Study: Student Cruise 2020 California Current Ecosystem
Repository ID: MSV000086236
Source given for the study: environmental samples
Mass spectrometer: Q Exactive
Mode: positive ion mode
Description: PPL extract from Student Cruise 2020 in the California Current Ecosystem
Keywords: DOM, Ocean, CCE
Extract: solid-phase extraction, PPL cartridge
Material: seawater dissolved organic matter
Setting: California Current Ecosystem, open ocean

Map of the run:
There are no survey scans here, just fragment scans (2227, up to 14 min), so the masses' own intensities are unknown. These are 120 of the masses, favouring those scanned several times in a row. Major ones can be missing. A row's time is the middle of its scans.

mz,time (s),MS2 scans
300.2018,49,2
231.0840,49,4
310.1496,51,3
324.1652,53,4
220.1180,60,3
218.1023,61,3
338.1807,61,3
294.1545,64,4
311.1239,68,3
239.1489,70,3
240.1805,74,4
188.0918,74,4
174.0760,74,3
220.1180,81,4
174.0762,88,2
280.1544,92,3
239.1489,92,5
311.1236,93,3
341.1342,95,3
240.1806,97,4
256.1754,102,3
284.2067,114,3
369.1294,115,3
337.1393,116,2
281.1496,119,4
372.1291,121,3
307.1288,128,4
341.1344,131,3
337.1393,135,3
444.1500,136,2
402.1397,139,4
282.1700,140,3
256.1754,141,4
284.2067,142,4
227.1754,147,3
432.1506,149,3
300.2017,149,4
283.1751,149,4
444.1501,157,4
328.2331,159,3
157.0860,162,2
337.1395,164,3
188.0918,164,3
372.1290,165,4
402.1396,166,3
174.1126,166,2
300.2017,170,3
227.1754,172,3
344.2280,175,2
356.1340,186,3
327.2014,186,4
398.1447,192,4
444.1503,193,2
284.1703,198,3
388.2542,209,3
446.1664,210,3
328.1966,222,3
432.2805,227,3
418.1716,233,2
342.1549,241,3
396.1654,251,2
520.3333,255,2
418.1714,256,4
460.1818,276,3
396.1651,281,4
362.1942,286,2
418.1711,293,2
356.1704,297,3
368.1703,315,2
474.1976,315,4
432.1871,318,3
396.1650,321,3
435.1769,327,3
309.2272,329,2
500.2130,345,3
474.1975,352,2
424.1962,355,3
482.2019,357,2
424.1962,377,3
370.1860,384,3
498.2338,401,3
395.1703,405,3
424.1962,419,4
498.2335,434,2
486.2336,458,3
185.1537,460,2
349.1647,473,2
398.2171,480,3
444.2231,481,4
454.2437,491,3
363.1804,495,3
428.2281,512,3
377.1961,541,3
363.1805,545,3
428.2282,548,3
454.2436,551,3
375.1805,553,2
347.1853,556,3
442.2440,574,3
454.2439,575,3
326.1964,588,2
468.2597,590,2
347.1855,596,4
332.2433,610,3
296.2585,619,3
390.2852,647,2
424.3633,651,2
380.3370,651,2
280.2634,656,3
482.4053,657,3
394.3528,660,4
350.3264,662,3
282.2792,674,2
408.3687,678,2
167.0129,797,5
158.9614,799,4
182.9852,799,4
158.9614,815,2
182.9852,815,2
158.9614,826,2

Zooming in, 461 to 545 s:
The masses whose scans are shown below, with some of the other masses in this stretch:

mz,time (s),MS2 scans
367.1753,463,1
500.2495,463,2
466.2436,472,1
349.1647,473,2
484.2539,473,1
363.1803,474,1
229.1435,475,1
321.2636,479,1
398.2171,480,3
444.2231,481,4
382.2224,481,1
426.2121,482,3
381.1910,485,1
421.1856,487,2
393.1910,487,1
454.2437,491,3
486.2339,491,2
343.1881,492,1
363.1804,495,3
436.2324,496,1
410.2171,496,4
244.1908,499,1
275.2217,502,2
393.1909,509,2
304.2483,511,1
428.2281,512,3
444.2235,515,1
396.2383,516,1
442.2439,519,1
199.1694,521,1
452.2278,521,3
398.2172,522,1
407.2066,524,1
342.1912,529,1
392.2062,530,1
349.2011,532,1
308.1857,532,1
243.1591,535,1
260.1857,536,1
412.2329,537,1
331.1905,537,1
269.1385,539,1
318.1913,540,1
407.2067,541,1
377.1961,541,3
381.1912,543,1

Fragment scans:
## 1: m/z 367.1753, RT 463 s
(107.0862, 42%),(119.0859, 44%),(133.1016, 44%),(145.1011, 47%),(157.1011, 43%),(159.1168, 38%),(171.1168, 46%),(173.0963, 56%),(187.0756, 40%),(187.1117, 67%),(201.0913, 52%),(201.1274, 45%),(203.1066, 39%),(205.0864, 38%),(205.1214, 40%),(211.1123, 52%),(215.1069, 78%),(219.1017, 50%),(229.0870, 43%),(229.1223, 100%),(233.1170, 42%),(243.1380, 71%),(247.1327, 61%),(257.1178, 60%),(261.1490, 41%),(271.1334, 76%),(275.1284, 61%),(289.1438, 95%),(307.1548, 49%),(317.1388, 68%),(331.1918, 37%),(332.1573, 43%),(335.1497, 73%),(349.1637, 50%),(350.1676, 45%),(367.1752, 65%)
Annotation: The ion is C19H27O7+.
Peak formulas, by exact mass: 107.0862 = C8H11+; 119.0859 = C9H11+; 133.1016 = C10H13+; 145.1011 = C11H13+; 157.1011 = C12H13+; 159.1168 = C12H15+; 171.1168 = C13H15+; 173.0963 = C12H13O+; 187.0756 = C12H11O2+; 187.1117 = C13H15O+; 201.0913 = C13H13O2+; 201.1274 = C14H17O+; 203.1066 = C13H15O2+; 205.0864 = C12H13O3+; 215.1069 = C14H15O2+; 219.1017 = C13H15O3+; 229.1223 = C15H17O2+; 243.1380 = C16H19O2+; 257.1178 = C16H17O3+; 261.1490 = C16H21O3+; 271.1334 = C17H19O3+; 275.1284 = C16H19O4+ (C3H8O3 lost); 289.1438 = C17H21O4+ (C2H6O3 lost); 307.1548 = C17H23O5+ (C2H4O2 lost); 317.1388 = C18H21O5+; 335.1497 = C18H23O6+ (CH4O lost); 367.1752 = precursor

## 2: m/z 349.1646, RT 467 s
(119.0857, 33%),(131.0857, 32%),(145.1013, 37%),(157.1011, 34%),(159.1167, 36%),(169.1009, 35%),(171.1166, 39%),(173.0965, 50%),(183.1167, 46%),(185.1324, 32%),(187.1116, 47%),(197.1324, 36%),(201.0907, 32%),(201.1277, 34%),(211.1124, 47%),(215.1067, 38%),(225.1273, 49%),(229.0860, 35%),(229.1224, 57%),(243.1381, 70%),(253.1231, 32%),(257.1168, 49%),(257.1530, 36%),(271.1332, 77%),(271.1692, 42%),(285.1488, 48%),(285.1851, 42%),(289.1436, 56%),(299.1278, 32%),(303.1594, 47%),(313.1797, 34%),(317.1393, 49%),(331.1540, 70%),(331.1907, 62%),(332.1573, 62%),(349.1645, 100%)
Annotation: The ion is C19H25O6+.
Peak formulas, by exact mass: 119.0857 = C9H11+; 131.0857 = C10H11+; 145.1013 = C11H13+; 157.1011 = C12H13+; 159.1167 = C12H15+; 169.1009 = C13H13+; 171.1166 = C13H15+; 173.0965 = C12H13O+; 183.1167 = C14H15+; 185.1324 = C14H17+; 187.1116 = C13H15O+; 197.1324 = C15H17+; 201.1277 = C14H17O+; 211.1124 = C15H15O+; 215.1067 = C14H15O2+; 225.1273 = C16H17O+; 229.0860 = C14H13O3+; 229.1224 = C15H17O2+; 243.1381 = C16H19O2+; 253.1231 = C17H17O2+; 271.1332 = C17H19O3+ (C2H6O3 lost); 285.1488 = C18H21O3+ (CH2O2 + H2O lost); 289.1436 = C17H21O4+ (C2H4O2 lost); 303.1594 = C18H23O4+ (CH2O2 lost); 317.1393 = C18H21O5+ (CH4O lost); 349.1645 = precursor

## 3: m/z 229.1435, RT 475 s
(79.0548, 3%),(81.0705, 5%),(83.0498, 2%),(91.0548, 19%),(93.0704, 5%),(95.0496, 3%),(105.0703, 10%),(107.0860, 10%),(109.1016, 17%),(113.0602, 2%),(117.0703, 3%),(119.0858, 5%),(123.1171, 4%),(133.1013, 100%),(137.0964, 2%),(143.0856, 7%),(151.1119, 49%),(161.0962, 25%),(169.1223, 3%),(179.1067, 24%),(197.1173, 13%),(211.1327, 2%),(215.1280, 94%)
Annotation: Ion C12H21O4+, likely [M+H]+ of C12H20O4; structure open.
Peak formulas, by exact mass: 81.0705 = C6H9+; 91.0548 = C7H7+; 93.0704 = C7H9+; 105.0703 = C8H9+; 107.0860 = C8H11+; 109.1016 = C8H13+; 119.0858 = C9H11+; 133.1013 = C10H13+; 143.0856 = C11H11+; 151.1119 = C10H15O+ (C2H6O3 lost); 161.0962 = C11H13O+; 179.1067 = C11H15O2+; 197.1173 = C11H17O3+ (CH4O lost); 215.1280 = C11H19O4+ (CH2 lost)

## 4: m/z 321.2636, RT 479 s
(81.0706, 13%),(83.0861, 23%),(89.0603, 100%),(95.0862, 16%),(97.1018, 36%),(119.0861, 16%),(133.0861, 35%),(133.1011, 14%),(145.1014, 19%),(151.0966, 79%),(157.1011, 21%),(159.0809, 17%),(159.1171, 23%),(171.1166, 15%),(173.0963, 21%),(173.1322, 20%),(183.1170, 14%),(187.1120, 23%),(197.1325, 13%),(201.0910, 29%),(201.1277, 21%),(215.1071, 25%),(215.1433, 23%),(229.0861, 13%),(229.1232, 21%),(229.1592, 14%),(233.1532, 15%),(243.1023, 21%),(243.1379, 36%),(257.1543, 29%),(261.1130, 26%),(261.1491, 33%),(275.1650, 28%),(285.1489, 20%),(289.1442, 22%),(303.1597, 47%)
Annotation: Tentatively 2-[2-[2-(2-nonoxyethoxy)ethoxy]ethoxy]ethanol, CCCCCCCCCOCCOCCOCCOCCO or a related isomer (C17H36O5, [M+H]+).

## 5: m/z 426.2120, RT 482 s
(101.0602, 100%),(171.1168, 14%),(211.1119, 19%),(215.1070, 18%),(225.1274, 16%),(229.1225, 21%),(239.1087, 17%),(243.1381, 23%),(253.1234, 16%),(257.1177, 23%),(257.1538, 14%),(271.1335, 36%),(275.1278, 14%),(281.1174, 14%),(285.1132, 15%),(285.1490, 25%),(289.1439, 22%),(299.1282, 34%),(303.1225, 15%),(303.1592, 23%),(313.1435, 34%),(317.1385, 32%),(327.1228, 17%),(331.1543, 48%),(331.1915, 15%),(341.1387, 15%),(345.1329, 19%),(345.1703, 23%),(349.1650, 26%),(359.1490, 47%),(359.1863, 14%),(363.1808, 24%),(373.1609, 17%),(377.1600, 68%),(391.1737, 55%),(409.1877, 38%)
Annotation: Ion C21H32NO8+, likely [M+NH4]+ of C21H28O8; structure open.
Peak formulas, by exact mass: 101.0602 = C5H9O2+; 171.1168 = C13H15+; 211.1119 = C15H15O+; 215.1070 = C14H15O2+; 225.1274 = C16H17O+; 229.1225 = C15H17O2+; 243.1381 = C16H19O2+; 257.1538 = C17H21O2+; 281.1174 = C18H17O3+; 285.1490 = C18H21O3+; 289.1439 = C17H21O4+; 299.1282 = C18H19O4+; 331.1543 = C19H23O5+; 331.1915 = C20H27O4+ (CH5NO4 lost); 341.1387 = C20H21O5+; 345.1703 = C20H25O5+; 349.1650 = C19H25O6+ (C2H7NO2 lost); 363.1808 = C20H27O6+ (CH5NO2 lost); 377.1600 = C20H25O7+; 409.1877 = C21H29O8+ (NH3 lost)

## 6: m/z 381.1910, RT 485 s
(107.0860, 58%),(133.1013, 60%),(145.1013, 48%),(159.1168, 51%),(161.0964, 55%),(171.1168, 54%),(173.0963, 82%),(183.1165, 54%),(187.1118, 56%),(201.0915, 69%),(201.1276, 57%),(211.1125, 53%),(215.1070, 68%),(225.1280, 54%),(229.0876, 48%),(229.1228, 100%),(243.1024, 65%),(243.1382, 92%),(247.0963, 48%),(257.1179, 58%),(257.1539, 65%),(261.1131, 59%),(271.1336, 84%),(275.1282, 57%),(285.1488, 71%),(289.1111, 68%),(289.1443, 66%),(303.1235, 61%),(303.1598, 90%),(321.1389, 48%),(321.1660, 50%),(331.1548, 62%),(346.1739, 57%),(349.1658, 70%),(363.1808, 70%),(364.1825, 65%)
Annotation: Ion C20H29O7+, likely [M+H]+ of C20H28O7; structure open.
Peak formulas, by exact mass: 107.0860 = C8H11+; 133.1013 = C10H13+; 145.1013 = C11H13+; 159.1168 = C12H15+; 161.0964 = C11H13O+; 171.1168 = C13H15+; 173.0963 = C12H13O+; 187.1118 = C13H15O+; 201.0915 = C13H13O2+; 201.1276 = C14H17O+; 215.1070 = C14H15O2+; 229.1228 = C15H17O2+; 243.1382 = C16H19O2+; 257.1539 = C17H21O2+; 261.1131 = C15H17O4+; 271.1336 = C17H19O3+; 275.1282 = C16H19O4+; 285.1488 = C18H21O3+; 289.1443 = C17H21O4+ (C3H8O3 lost); 303.1235 = C17H19O5+; 303.1598 = C18H23O4+ (C2H6O3 lost); 331.1548 = C19H23O5+; 349.1658 = C19H25O6+ (CH4O lost); 363.1808 = C20H27O6+ (H2O lost)

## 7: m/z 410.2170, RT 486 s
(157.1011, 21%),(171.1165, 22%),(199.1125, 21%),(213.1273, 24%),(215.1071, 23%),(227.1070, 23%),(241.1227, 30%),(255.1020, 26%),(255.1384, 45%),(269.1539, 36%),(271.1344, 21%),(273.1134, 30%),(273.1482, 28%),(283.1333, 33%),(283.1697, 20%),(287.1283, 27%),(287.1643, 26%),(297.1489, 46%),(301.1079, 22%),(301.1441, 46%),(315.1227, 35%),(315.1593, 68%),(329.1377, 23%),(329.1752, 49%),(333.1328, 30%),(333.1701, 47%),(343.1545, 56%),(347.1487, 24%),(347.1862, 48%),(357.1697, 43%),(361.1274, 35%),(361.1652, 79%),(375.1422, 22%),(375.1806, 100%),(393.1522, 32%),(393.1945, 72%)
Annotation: Ion C21H32NO7+, likely [M+NH4]+ of C21H28O7; structure open.
Peak formulas, by exact mass: 157.1011 = C12H13+; 171.1165 = C13H15+; 199.1125 = C14H15O+; 213.1273 = C15H17O+; 215.1071 = C14H15O2+; 269.1539 = C18H21O2+; 283.1333 = C18H19O3+; 283.1697 = C19H23O2+; 297.1489 = C19H21O3+; 301.1441 = C18H21O4+; 329.1752 = C20H25O4+; 333.1701 = C19H25O5+ (C2H7NO2 lost); 343.1545 = C20H23O5+; 347.1862 = C20H27O5+ (CH5NO2 lost); 361.1652 = C20H25O6+; 375.1806 = C21H27O6+ (H2O + NH3 lost)

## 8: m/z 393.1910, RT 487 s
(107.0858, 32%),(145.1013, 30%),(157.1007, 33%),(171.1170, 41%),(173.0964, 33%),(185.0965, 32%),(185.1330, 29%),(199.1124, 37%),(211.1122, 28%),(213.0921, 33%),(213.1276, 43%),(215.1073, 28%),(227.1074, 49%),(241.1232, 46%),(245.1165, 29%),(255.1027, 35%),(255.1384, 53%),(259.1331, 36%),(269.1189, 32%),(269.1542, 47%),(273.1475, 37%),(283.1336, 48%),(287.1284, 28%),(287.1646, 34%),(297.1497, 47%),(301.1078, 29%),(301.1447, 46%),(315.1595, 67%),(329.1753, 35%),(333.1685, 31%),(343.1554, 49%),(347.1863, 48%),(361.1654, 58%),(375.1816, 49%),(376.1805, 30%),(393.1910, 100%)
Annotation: The ion is C21H29O7+.
Peak formulas, by exact mass: 107.0858 = C8H11+; 145.1013 = C11H13+; 171.1170 = C13H15+; 173.0964 = C12H13O+; 185.0965 = C13H13O+; 185.1330 = C14H17+; 199.1124 = C14H15O+; 211.1122 = C15H15O+; 213.0921 = C14H13O2+; 213.1276 = C15H17O+; 215.1073 = C14H15O2+; 227.1074 = C15H15O2+; 241.1232 = C16H17O2+; 255.1384 = C17H19O2+; 259.1331 = C16H19O3+; 269.1542 = C18H21O2+; 283.1336 = C18H19O3+; 287.1284 = C17H19O4+; 287.1646 = C18H23O3+; 297.1497 = C19H21O3+; 301.1447 = C18H21O4+ (C3H8O3 lost); 315.1595 = C19H23O4+ (C2H6O3 lost); 329.1753 = C20H25O4+ (CH2O2 + H2O lost); 343.1554 = C20H23O5+; 347.1863 = C20H27O5+ (CH2O2 lost); 361.1654 = C20H25O6+ (CH4O lost); 375.1816 = C21H27O6+ (H2O lost); 393.1910 = precursor

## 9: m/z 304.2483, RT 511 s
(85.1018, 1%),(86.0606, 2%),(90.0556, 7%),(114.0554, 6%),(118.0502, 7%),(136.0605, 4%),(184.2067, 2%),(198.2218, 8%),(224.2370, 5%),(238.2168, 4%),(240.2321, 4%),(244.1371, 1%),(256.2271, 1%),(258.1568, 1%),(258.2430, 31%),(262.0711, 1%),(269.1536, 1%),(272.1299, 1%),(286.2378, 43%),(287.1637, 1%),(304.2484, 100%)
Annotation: Ion C16H34NO4+, likely [M+H]+ of C16H33NO4; structure open.
Peak formulas, by exact mass: 86.0606 = C4H8NO+; 90.0556 = C3H8NO2+; 114.0554 = C5H8NO2+; 118.0502 = C4H8NO3+; 136.0605 = C4H10NO4+; 184.2067 = C12H26N+; 198.2218 = C13H28N+; 238.2168 = C15H28NO+; 258.2430 = C15H32NO2+ (CH2O2 lost); 304.2484 = precursor

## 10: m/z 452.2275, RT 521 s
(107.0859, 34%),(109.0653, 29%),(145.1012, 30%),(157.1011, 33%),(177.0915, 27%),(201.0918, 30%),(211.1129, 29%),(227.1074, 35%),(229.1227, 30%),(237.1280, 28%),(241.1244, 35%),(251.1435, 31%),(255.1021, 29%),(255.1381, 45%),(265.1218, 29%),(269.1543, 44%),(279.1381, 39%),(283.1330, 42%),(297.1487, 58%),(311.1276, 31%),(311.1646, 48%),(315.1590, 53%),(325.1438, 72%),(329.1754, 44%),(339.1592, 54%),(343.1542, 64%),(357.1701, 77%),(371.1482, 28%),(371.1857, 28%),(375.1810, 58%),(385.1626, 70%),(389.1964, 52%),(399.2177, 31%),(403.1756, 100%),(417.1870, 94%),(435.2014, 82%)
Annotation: Ion C23H34NO8+, likely [M+NH4]+ of C23H30O8; structure open. Class: Prenol lipids.
Peak formulas, by exact mass: 107.0859 = C8H11+; 109.0653 = C7H9O+; 145.1012 = C11H13+; 157.1011 = C12H13+; 177.0915 = C11H13O2+; 201.0918 = C13H13O2+; 211.1129 = C15H15O+; 227.1074 = C15H15O2+; 229.1227 = C15H17O2+; 237.1280 = C17H17O+; 255.1381 = C17H19O2+; 269.1543 = C18H21O2+; 311.1646 = C20H23O3+; 325.1438 = C20H21O4+; 329.1754 = C20H25O4+; 357.1701 = C21H25O5+; 371.1857 = C22H27O5+; 375.1810 = C21H27O6+ (C2H7NO2 lost); 389.1964 = C22H29O6+ (CH5NO2 lost); 403.1756 = C22H27O7+

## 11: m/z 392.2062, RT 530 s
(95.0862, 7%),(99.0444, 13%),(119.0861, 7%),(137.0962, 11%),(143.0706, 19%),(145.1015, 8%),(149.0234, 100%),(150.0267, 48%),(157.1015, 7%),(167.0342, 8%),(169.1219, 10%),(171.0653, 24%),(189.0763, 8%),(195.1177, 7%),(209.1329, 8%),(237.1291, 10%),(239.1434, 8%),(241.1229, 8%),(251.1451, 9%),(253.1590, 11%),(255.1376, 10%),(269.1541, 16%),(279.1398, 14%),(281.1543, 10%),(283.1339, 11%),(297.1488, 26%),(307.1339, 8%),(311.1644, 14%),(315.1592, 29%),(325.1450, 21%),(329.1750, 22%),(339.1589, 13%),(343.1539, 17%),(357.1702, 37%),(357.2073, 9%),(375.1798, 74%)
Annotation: Ion C21H30NO6+, likely [M+NH4]+ of C21H26O6; structure open.
Peak formulas, by exact mass: 95.0862 = C7H11+; 99.0444 = C5H7O2+; 119.0861 = C9H11+; 137.0962 = C9H13O+; 143.0706 = C7H11O3+; 145.1015 = C11H13+; 149.0234 = C8H5O3+; 157.1015 = C12H13+; 167.0342 = C8H7O4+; 171.0653 = C8H11O4+; 189.0763 = C8H13O5+; 195.1177 = C15H15+; 209.1329 = C16H17+; 239.1434 = C17H19O+; 241.1229 = C16H17O2+; 253.1590 = C18H21O+; 269.1541 = C18H21O2+; 279.1398 = C19H19O2+; 281.1543 = C19H21O2+; 283.1339 = C18H19O3+; 297.1488 = C19H21O3+; 307.1339 = C20H19O3+; 311.1644 = C20H23O3+; 325.1450 = C20H21O4+; 357.1702 = C21H25O5+ (H2O + NH3 lost)

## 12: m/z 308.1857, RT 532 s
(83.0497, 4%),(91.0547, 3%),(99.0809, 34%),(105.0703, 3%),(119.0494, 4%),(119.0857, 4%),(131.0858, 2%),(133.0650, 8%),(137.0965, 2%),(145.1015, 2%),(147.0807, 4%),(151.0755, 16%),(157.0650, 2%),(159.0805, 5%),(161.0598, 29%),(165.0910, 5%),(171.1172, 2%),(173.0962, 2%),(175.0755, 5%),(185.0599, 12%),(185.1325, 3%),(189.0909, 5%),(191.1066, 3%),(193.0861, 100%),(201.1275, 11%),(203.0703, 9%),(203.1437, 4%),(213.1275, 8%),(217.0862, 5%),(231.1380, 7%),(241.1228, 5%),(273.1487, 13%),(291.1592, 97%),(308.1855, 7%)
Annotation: Ion C17H26NO4+, likely [M+NH4]+ of C17H22O4; structure open.
Peak formulas, by exact mass: 83.0497 = C5H7O+; 99.0809 = C6H11O+; 119.0494 = C8H7O+; 119.0857 = C9H11+; 133.0650 = C9H9O+; 147.0807 = C10H11O+; 151.0755 = C9H11O2+; 159.0805 = C11H11O+; 161.0598 = C10H9O2+; 165.0910 = C10H13O2+; 175.0755 = C11H11O2+; 189.0909 = C12H13O2+; 193.0861 = C11H13O3+; 201.1275 = C14H17O+; 213.1275 = C15H17O+; 231.1380 = C15H19O2+ (C2H7NO2 lost); 241.1228 = C16H17O2+; 273.1487 = C17H21O3+ (H2O + NH3 lost); 308.1855 = precursor

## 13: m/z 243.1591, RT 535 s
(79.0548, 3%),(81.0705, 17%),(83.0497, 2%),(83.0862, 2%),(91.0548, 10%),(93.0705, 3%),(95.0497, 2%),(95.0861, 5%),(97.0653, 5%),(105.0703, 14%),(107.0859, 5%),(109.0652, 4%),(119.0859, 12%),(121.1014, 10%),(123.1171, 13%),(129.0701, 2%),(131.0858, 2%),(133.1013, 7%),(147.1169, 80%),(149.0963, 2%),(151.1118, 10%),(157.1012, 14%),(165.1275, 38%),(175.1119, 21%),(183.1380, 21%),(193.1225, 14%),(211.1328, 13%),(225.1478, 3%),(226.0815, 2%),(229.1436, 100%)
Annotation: Tentatively the lipid FA 12:2;O2 methyl ester (C13H22O4, [M+H]+).
Peak formulas, by exact mass: 81.0705 = C6H9+; 91.0548 = C7H7+; 95.0861 = C7H11+; 97.0653 = C6H9O+; 105.0703 = C8H9+; 107.0859 = C8H11+; 119.0859 = C9H11+; 121.1014 = C9H13+; 123.1171 = C9H15+; 133.1013 = C10H13+; 147.1169 = C11H15+; 151.1118 = C10H15O+ (C3H8O3 lost); 157.1012 = C12H13+; 165.1275 = C11H17O+ (C2H6O3 lost); 175.1119 = C12H15O+; 183.1380 = C11H19O2+ (C2H4O2 lost); 193.1225 = C12H17O2+; 211.1328 = C12H19O3+ (CH4O lost); 229.1436 = C12H21O4+ (CH2 lost)

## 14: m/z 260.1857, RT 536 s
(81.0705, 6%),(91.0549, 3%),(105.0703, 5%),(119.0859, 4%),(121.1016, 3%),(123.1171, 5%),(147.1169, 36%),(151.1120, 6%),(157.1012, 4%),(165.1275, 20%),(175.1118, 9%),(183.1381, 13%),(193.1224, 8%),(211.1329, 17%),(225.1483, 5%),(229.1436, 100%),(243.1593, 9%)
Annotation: Elutes with scan 13, and together they fit one molecule, C13H22O4, as [M+H]+ there and [M+NH4]+ here. That would make the ion C13H26NO4+.
Peak formulas, by exact mass: 81.0705 = C6H9+; 105.0703 = C8H9+; 119.0859 = C9H11+; 123.1171 = C9H15+; 147.1169 = C11H15+; 151.1120 = C10H15O+; 157.1012 = C12H13+; 165.1275 = C11H17O+; 175.1118 = C12H15O+; 183.1381 = C11H19O2+ (C2H7NO2 lost); 193.1224 = C12H17O2+; 211.1329 = C12H19O3+; 229.1436 = C12H21O4+ (CH5N lost); 243.1593 = C13H23O4+ (NH3 lost)

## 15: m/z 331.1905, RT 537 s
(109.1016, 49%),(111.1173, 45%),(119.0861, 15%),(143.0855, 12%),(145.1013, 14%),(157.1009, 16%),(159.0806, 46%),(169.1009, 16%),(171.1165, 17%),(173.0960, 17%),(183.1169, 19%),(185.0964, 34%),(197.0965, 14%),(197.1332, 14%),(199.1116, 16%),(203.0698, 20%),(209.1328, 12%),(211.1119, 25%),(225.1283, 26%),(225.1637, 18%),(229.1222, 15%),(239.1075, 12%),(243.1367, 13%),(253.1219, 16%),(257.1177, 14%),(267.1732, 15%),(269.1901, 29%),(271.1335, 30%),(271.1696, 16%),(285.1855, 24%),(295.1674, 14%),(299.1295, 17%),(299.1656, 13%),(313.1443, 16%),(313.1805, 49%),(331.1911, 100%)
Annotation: The ion is C20H27O4+.
Peak formulas, by exact mass: 109.1016 = C8H13+; 111.1173 = C8H15+; 119.0861 = C9H11+; 143.0855 = C11H11+; 145.1013 = C11H13+; 157.1009 = C12H13+; 159.0806 = C11H11O+; 169.1009 = C13H13+; 171.1165 = C13H15+; 173.0960 = C12H13O+; 183.1169 = C14H15+; 185.0964 = C13H13O+; 197.0965 = C14H13O+; 197.1332 = C15H17+; 199.1116 = C14H15O+; 209.1328 = C16H17+; 211.1119 = C15H15O+; 225.1283 = C16H17O+; 225.1637 = C17H21+; 257.1177 = C16H17O3+ (C4H10O lost); 269.1901 = C19H25O+ (CH2O3 lost); 271.1335 = C17H19O3+ (C3H8O lost); 271.1696 = C18H23O2+ (C2H4O2 lost); 285.1855 = C19H25O2+ (CH2O2 lost); 299.1656 = C19H23O3+ (CH4O lost); 313.1805 = C20H25O3+ (H2O lost); 331.1911 = precursor

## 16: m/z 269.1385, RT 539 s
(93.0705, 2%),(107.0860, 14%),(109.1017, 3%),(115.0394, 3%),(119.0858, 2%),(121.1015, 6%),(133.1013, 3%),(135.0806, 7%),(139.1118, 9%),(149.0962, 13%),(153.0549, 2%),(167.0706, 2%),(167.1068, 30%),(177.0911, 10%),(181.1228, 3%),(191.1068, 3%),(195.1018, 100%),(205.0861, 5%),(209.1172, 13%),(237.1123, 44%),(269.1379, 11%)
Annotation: Ion C14H21O5+, likely [M+H]+ of C14H20O5; structure open.
Peak formulas, by exact mass: 107.0860 = C8H11+; 121.1015 = C9H13+; 135.0806 = C9H11O+; 139.1118 = C9H15O+; 149.0962 = C10H13O+; 167.1068 = C10H15O2+; 177.0911 = C11H13O2+ (C3H8O3 lost); 195.1018 = C11H15O3+ (C3H6O2 lost); 205.0861 = C12H13O3+; 209.1172 = C12H17O3+ (C2H4O2 lost); 237.1123 = C13H17O4+ (CH4O lost); 269.1379 = precursor

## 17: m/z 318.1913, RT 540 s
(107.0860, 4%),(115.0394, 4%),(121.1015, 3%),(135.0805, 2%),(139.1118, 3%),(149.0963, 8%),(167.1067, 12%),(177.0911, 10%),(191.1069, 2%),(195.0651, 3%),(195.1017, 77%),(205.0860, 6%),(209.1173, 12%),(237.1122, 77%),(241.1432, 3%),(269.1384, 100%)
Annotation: Ion C15H28NO6+, likely [M+NH4]+ of C15H24O6; structure open.

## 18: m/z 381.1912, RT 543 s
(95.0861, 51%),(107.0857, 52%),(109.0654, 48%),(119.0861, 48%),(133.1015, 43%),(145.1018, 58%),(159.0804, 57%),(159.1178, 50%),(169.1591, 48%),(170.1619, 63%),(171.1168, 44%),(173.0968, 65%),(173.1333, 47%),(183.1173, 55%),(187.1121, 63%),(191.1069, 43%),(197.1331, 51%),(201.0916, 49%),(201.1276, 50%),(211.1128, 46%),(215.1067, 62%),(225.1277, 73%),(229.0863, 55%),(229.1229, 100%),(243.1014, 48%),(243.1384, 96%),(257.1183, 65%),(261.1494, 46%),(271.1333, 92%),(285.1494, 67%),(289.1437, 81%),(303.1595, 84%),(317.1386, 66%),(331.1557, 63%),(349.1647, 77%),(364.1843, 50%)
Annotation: Ion C20H29O7+, likely [M+H]+ of C20H28O7; structure open.
Peak formulas, by exact mass: 95.0861 = C7H11+; 107.0857 = C8H11+; 109.0654 = C7H9O+; 119.0861 = C9H11+; 133.1015 = C10H13+; 145.1018 = C11H13+; 159.0804 = C11H11O+; 159.1178 = C12H15+; 169.1591 = C11H21O+; 171.1168 = C13H15+; 173.0968 = C12H13O+; 173.1333 = C13H17+; 183.1173 = C14H15+; 187.1121 = C13H15O+; 191.1069 = C12H15O2+; 197.1331 = C15H17+; 201.0916 = C13H13O2+; 201.1276 = C14H17O+; 215.1067 = C14H15O2+; 229.1229 = C15H17O2+; 243.1384 = C16H19O2+; 261.1494 = C16H21O3+; 271.1333 = C17H19O3+; 285.1494 = C18H21O3+; 289.1437 = C17H21O4+ (C3H8O3 lost); 303.1595 = C18H23O4+ (C2H6O3 lost); 331.1557 = C19H23O5+

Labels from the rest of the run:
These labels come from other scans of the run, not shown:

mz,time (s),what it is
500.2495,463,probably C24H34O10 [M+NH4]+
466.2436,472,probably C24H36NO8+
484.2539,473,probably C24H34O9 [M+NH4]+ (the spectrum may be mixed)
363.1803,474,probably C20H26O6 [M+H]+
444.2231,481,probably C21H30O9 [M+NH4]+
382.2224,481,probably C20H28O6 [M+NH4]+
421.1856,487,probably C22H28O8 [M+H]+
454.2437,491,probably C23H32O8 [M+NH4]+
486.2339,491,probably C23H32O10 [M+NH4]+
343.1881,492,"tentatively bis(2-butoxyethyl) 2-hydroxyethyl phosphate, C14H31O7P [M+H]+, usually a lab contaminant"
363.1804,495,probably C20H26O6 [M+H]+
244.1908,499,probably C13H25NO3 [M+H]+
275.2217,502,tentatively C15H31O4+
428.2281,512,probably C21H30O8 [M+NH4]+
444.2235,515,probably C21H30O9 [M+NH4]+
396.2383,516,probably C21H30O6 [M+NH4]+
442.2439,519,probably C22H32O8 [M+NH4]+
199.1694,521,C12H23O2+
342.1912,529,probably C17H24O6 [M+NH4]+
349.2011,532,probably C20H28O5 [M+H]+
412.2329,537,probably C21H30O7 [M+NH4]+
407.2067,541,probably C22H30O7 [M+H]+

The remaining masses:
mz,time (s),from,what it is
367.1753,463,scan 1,C19H27O7+
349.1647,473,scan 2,C19H25O6+
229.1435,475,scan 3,probably C12H20O4 [M+H]+
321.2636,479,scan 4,"tentatively 2-[2-[2-(2-nonoxyethoxy)ethoxy]ethoxy]ethanol or an isomer, C17H36O5 [M+H]+, usually a lab contaminant"
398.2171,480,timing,probably [M+NH4]+ of the molecule that gives 381.1910 (C20H28O7)
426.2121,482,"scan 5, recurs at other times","probably C21H28O8 [M+NH4]+ (perhaps background, or a peak's tail)"
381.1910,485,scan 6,probably C20H28O7 [M+H]+
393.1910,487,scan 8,C21H29O7+
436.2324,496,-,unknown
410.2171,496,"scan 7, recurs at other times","probably C21H28O7 [M+NH4]+ (perhaps background, or a peak's tail)"
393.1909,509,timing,probably [M+H-H2O]+ of the molecule that gives 428.2281 (C21H30O8)
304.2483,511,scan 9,probably C16H33NO4 [M+H]+
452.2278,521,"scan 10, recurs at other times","probably C23H30O8 [M+NH4]+ (perhaps background, or a peak's tail)"
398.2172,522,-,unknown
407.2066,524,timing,probably [M+H-H2O]+ of the molecule that gives 442.2439 (C22H32O8)
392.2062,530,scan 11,probably C21H26O6 [M+NH4]+
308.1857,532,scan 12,probably C17H22O4 [M+NH4]+
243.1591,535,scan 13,"tentatively FA 12:2;O2 methyl ester, C13H22O4 [M+H]+"
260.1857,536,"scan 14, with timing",probably [M+NH4]+ of the molecule that gives 243.1591 (tentatively FA 12:2;O2 methyl ester)
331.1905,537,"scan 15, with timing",probably [M+H-H2O]+ of the molecule that gives 349.2011 (C20H28O5)
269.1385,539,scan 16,probably C14H20O5 [M+H]+
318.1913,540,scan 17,probably C15H24O6 [M+NH4]+
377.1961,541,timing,probably [M+H-H2O]+ of the molecule that gives 412.2329 (C21H30O7)
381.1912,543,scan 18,probably C20H28O7 [M+H]+

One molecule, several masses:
- At 485 s, 2 masses probably come from one molecule, C20H28O7: 381.1910 [M+H]+ and 398.2171 [M+NH4]+.
- At 512 s, 2 masses probably come from one molecule, C21H30O8: 428.2281 [M+NH4]+ and 393.1909 [M+H-H2O]+.
- At 519 s, 2 masses probably come from one molecule, C22H32O8: 442.2439 [M+NH4]+ and 407.2066 [M+H-H2O]+.
- At 532 s, 2 masses probably come from one molecule, C20H28O5: 349.2011 [M+H]+ and 331.1905 [M+H-H2O]+.
- At 535 s, 2 masses probably come from one molecule, tentatively FA 12:2;O2 methyl ester (C13H22O4): 243.1591 [M+H]+ and 260.1857 [M+NH4]+.
- At 537 s, 2 masses probably come from one molecule, C21H30O7: 412.2329 [M+NH4]+ and 377.1961 [M+H-H2O]+.